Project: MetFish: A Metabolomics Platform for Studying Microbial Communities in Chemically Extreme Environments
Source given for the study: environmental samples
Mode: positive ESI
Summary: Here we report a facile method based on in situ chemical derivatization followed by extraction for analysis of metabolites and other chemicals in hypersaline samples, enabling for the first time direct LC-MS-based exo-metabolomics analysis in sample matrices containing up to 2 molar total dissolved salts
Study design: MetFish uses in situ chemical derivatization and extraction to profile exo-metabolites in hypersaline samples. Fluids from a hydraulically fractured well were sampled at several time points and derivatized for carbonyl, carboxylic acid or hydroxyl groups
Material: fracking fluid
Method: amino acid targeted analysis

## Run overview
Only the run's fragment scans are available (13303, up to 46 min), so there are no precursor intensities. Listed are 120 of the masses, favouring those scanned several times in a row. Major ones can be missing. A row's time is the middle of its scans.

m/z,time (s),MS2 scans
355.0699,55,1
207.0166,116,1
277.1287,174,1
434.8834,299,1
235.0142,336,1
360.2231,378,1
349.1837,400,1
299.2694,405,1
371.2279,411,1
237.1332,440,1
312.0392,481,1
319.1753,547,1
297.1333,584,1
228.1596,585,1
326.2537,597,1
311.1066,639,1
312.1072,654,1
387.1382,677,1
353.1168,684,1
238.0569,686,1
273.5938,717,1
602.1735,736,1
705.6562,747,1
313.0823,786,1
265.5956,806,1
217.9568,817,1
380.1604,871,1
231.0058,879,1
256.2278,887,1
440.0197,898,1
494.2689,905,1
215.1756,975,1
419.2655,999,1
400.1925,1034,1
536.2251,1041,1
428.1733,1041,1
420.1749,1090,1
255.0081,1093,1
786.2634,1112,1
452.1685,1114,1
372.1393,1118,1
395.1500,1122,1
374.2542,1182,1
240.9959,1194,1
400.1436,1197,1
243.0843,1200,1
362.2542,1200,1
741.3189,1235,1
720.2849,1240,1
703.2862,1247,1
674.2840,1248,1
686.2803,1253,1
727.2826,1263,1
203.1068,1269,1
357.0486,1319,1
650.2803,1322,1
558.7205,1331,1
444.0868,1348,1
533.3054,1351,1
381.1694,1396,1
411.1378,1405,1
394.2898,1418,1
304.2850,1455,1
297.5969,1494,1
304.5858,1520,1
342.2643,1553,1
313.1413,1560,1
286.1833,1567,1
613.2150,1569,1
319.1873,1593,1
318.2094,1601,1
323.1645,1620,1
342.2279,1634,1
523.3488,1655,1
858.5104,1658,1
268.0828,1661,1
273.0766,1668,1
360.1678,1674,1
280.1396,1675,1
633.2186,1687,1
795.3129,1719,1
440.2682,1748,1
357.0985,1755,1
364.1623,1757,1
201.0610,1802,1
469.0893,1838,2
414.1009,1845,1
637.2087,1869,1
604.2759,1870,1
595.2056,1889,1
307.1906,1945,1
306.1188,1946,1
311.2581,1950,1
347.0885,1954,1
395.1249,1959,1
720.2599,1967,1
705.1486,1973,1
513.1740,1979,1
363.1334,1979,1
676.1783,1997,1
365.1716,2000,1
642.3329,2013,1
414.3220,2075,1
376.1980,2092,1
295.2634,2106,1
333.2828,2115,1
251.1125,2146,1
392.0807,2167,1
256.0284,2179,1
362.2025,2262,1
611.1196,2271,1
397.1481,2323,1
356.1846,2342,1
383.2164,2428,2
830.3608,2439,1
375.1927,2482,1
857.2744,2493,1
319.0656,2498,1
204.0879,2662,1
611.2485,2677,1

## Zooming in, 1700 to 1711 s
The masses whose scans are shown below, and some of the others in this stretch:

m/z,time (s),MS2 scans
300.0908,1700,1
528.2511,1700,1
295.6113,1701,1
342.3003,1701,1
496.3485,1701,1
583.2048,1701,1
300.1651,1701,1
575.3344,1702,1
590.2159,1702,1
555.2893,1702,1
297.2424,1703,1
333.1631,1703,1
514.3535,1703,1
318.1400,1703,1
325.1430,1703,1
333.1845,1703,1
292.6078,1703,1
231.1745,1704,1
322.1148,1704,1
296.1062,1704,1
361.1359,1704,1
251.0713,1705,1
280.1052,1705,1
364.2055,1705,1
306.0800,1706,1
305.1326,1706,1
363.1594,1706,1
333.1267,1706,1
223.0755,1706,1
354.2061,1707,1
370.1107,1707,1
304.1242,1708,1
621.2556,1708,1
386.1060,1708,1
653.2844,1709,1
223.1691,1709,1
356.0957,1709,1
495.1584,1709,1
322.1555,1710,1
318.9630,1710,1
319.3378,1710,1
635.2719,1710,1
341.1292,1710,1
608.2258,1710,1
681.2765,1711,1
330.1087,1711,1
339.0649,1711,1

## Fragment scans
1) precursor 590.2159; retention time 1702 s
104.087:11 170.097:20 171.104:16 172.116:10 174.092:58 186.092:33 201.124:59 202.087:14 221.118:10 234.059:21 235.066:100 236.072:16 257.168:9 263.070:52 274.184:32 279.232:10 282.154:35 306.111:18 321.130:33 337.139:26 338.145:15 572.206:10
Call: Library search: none. Formula: undetermined.

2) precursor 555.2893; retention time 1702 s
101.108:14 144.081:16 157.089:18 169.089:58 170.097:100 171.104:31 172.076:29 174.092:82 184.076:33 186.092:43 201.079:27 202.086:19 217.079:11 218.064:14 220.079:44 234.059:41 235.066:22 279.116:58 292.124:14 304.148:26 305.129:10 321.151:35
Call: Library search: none. Formula: undetermined. Low-mass fragments fit 144.081 C10H10N+, 101.108 C5H13N2+.

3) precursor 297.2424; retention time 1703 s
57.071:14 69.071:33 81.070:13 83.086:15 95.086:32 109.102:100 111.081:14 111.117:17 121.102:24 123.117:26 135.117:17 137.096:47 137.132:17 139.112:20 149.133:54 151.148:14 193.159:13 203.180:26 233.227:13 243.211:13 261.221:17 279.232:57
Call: Fragment formulas: 279.232 C18H31O2+, 149.133 C11H17+, 137.096 C9H13O+, 109.102 C8H13+. Ion formula C18H33O3+; adduct and structure open. Confidence 1.00.

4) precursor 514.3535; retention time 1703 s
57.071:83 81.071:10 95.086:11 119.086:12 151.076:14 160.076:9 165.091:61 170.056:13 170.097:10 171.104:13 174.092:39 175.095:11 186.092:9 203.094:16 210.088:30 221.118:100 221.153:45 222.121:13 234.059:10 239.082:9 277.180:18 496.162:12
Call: Peaks explained: 221.118 C13H17O3+, 165.091 C10H13O2+, 151.076 C9H11O2+, 57.071 C4H9+. Ion formula probably C31H48NO5+. Confidence 0.54.

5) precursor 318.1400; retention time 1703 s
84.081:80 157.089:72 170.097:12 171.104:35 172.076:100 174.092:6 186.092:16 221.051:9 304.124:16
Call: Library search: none. Formula: undetermined. Low-mass fragments fit 84.081 C5H10N+.

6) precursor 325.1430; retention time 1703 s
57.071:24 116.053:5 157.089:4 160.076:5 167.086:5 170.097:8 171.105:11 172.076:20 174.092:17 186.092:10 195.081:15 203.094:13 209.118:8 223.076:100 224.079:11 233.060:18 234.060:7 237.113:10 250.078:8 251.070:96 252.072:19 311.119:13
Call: Probably not a sample metabolite as such: calcium adduct ion, CaC11H27NO7+. Confidence 0.50.

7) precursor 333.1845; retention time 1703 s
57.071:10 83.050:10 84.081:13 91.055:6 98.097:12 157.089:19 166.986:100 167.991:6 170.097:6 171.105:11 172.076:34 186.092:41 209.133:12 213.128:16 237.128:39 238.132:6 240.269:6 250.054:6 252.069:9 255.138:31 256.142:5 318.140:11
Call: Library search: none. Formula: undetermined. Losses from the precursor: C6H6 to 255.138. Low-mass fragments fit 98.097 C6H12N+, 91.055 C7H7+, 84.081 C5H10N+, 83.050 C5H7O+, 57.071 C4H9+.

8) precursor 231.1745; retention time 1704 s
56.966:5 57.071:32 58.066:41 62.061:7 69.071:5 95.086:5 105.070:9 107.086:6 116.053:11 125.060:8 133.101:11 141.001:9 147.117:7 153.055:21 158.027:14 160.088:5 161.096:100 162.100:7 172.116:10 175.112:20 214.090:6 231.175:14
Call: Peaks explained: 175.112 C12H15O+, 161.096 C11H13O+, 57.071 C4H9+. Ion formula probably C16H23O+. Confidence 0.86.

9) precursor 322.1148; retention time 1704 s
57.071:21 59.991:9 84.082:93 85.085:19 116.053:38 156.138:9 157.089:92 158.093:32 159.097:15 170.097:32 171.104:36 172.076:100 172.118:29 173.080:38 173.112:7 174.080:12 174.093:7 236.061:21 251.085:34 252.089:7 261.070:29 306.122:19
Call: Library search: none. Formula: undetermined. Low-mass fragments fit 84.082 C5H10N+, 57.071 C4H9+.

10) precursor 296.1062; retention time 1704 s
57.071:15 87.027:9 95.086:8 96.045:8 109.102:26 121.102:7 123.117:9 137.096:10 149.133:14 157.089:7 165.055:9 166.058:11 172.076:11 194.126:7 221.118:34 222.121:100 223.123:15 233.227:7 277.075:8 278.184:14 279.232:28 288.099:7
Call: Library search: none. Formula: undetermined. Low-mass fragments fit 149.133 C11H17+, 123.117 C9H15+, 109.102 C8H13+, 95.086 C7H11+, 57.071 C4H9+.

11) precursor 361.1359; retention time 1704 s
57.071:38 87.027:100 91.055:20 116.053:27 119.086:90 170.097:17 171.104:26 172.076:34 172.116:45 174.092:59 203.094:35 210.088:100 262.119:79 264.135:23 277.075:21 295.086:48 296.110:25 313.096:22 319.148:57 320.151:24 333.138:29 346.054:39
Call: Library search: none. Formula: undetermined. Low-mass fragments fit 119.086 C9H11+, 91.055 C7H7+, 57.071 C4H9+.

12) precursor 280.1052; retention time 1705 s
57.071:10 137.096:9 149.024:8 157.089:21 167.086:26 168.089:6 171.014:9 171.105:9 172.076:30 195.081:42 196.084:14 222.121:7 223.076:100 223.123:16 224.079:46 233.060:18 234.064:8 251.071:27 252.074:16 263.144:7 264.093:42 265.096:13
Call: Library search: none. Formula: undetermined. Losses from the precursor: C2H4 to 252.074. Low-mass fragments fit 57.071 C4H9+.

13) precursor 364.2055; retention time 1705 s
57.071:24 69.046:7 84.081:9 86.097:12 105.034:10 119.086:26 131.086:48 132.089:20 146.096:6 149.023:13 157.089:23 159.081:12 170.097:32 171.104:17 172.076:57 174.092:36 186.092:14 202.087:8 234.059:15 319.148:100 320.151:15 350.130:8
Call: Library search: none. Formula: undetermined. Losses from the precursor: C2H7N to 319.148. Low-mass fragments fit 131.086 C10H11+, 119.086 C9H11+, 86.097 C5H12N+, 84.081 C5H10N+, 57.071 C4H9+.

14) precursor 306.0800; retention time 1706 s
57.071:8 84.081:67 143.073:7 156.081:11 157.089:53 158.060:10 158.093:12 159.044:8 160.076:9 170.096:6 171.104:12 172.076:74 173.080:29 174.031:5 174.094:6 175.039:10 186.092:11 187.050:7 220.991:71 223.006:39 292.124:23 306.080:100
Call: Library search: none. Ranked ion formulas (unconfirmed): C15H16NO4S+ 0.70. If right, neutral C15H15NO4S, [M+H]+. If C15H16NO4S+: assigned product ions: 172.076 C11H10NO+, 84.081 C5H10N+.

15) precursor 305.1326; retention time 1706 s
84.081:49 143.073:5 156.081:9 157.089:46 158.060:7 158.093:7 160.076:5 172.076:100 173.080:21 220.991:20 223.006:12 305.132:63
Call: Assigned product ions: 172.076 C11H10NO+, 84.081 C5H10N+. C16H21N2O2S+; most likely C16H20N2O2S as [M+H]+. No structure assigned. Confidence 0.97.

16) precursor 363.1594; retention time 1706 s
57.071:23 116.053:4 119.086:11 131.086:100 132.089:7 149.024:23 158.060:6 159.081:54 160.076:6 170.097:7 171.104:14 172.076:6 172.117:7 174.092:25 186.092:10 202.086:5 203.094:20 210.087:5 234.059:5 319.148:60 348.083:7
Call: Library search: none. Formula: undetermined. Low-mass fragments fit 131.086 C10H11+, 119.086 C9H11+, 57.071 C4H9+.

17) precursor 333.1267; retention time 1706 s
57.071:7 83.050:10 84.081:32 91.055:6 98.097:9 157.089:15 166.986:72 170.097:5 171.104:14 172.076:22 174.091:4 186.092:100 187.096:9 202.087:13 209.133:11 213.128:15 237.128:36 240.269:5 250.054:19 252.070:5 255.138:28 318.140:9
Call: Assigned ions: 255.138 C17H19O2+, 250.054 C12H12NO3S+, 237.128 C17H17O+, 186.092 C12H12NO+, 172.076 C11H10NO+, 84.081 C5H10N+. C17H21N2O3S+; most likely C17H20N2O3S as [M+H]+. No structure assigned. Confidence 0.80.

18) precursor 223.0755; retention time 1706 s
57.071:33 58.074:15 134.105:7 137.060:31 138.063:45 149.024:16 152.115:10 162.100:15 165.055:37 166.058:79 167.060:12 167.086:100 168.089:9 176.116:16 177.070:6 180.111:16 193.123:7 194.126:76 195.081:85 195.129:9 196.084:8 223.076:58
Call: Peaks explained: 195.081 C14H11O+, 177.070 C14H9+, 167.086 C13H11+. Ion formula C15H11O2+; adduct and structure open.

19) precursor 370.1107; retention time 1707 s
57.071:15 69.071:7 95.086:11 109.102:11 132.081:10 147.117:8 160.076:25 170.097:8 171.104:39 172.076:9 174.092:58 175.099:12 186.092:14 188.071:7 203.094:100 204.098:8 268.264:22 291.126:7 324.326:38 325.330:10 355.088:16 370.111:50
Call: Ion formula probably C20H20NO4S+. Confidence 0.56.

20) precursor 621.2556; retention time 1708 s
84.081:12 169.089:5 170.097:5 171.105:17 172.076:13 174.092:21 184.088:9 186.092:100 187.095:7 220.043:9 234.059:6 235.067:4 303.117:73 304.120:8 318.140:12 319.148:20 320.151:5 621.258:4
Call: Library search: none. Formula: undetermined. Low-mass fragments fit 84.081 C5H10N+.

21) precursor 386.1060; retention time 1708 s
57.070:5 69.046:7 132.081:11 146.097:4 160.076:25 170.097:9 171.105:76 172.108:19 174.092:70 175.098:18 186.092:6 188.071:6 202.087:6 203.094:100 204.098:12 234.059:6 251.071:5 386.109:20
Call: C20H20NO5S+; most likely C20H19NO5S as [M+H]+. No structure assigned. Confidence 0.86. Class: Naphthalenes.

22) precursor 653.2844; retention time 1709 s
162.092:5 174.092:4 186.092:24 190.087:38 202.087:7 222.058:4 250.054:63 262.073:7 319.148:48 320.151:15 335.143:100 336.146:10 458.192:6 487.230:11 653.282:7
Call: Assigned ions: 202.087 C12H12NO2+, 190.087 C11H12NO2+, 186.092 C12H12NO+, 162.092 C10H12NO+. Level 4: C36H39F3N2O6 | [M+H]+.

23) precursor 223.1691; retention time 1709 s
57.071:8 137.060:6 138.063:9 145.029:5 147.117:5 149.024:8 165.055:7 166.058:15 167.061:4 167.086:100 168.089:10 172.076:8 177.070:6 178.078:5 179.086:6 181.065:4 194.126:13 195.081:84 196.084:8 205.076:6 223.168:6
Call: Assigned ions: 147.117 C11H15+, 137.060 C8H9O2+, 57.071 C4H9+. Ion formula probably C14H23O2+. Some main peaks are unassigned, so the spectrum may be mixed.

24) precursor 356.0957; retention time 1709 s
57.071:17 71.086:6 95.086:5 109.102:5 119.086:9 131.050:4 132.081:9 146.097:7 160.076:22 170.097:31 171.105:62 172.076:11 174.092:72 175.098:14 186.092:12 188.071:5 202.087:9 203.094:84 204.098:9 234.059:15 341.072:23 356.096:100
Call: Fragment formulas: 234.059 C12H12NO2S+, 160.076 C10H10NO+, 57.071 C4H9+. Ion formula probably C19H18NO4S+. Confidence 0.64.
Ranked candidates for C19H17NO4S [M+H]+: (4-formylphenyl) 5-(dimethylamino)naphthalene-1-sulfonate, CN(C)c1cccc2c(S(=O)(=O)Oc3ccc(C=O)cc3)cccc12, p=0.23 | (3-formylphenyl) 5-(dimethylamino)naphthalene-1-sulfonate, CN(C)c1cccc2c(S(=O)(=O)Oc3cccc(C=O)c3)cccc12, p=0.15 | CN(C)c1cccc2c(S(=O)(=O)Oc3ccccc3C=O)cccc12 (in silico), p=0.05 | none of these, p=0.57

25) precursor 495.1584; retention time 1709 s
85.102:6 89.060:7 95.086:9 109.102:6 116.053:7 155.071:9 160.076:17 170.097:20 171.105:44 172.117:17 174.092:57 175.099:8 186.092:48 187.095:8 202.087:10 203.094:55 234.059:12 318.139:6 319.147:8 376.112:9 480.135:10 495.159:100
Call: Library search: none. Ranked ion formulas (unconfirmed): C26H27N2O6S+ 0.11. Low-mass fragments fit 109.102 C8H13+, 95.086 C7H11+, 89.060 C4H9O2+, 85.102 C6H13+.

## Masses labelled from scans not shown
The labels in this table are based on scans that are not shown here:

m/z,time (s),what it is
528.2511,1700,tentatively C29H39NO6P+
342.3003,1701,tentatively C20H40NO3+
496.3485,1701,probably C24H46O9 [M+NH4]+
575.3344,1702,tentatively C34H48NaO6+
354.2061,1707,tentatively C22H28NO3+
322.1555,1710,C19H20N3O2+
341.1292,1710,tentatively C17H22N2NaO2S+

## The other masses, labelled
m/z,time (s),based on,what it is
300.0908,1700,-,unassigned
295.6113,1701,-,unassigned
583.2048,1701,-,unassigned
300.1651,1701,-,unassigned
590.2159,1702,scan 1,unassigned
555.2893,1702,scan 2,unassigned
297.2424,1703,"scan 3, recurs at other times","C18H33O3+ (perhaps background, or a peak's tail)"
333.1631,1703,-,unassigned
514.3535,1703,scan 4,tentatively C31H48NO5+
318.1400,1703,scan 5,unassigned
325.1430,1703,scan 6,probably a calcium adduct ion
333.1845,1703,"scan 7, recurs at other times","unassigned (perhaps background, or a peak's tail)"
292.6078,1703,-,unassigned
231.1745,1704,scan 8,tentatively C16H23O+
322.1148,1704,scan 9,unassigned
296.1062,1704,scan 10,unassigned
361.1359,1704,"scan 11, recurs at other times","unassigned (perhaps background, or a peak's tail)"
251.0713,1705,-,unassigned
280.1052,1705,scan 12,unassigned
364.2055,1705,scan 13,unassigned
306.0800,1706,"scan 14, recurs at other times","unassigned (perhaps background, or a peak's tail)"
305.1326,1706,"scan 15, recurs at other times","probably C16H20N2O2S [M+H]+ (perhaps background, or a peak's tail)"
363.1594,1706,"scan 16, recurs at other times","unassigned (perhaps background, or a peak's tail)"
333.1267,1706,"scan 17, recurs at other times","probably C17H20N2O3S [M+H]+ (perhaps background, or a peak's tail)"
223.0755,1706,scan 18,probably C15H11O2+
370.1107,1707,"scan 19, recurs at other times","tentatively C20H20NO4S+ (perhaps background, or a peak's tail)"
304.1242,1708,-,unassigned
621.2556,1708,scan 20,unassigned
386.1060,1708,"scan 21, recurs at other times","probably C20H19NO5S [M+H]+ (perhaps background, or a peak's tail)"
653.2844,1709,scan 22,probably C36H39F3N2O6 [M+H]+
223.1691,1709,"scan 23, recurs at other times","tentatively C14H23O2+ (the spectrum may be mixed) (perhaps background, or a peak's tail)"
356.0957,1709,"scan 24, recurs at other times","tentatively C19H18NO4S+ (perhaps background, or a peak's tail)"
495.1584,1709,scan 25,unassigned
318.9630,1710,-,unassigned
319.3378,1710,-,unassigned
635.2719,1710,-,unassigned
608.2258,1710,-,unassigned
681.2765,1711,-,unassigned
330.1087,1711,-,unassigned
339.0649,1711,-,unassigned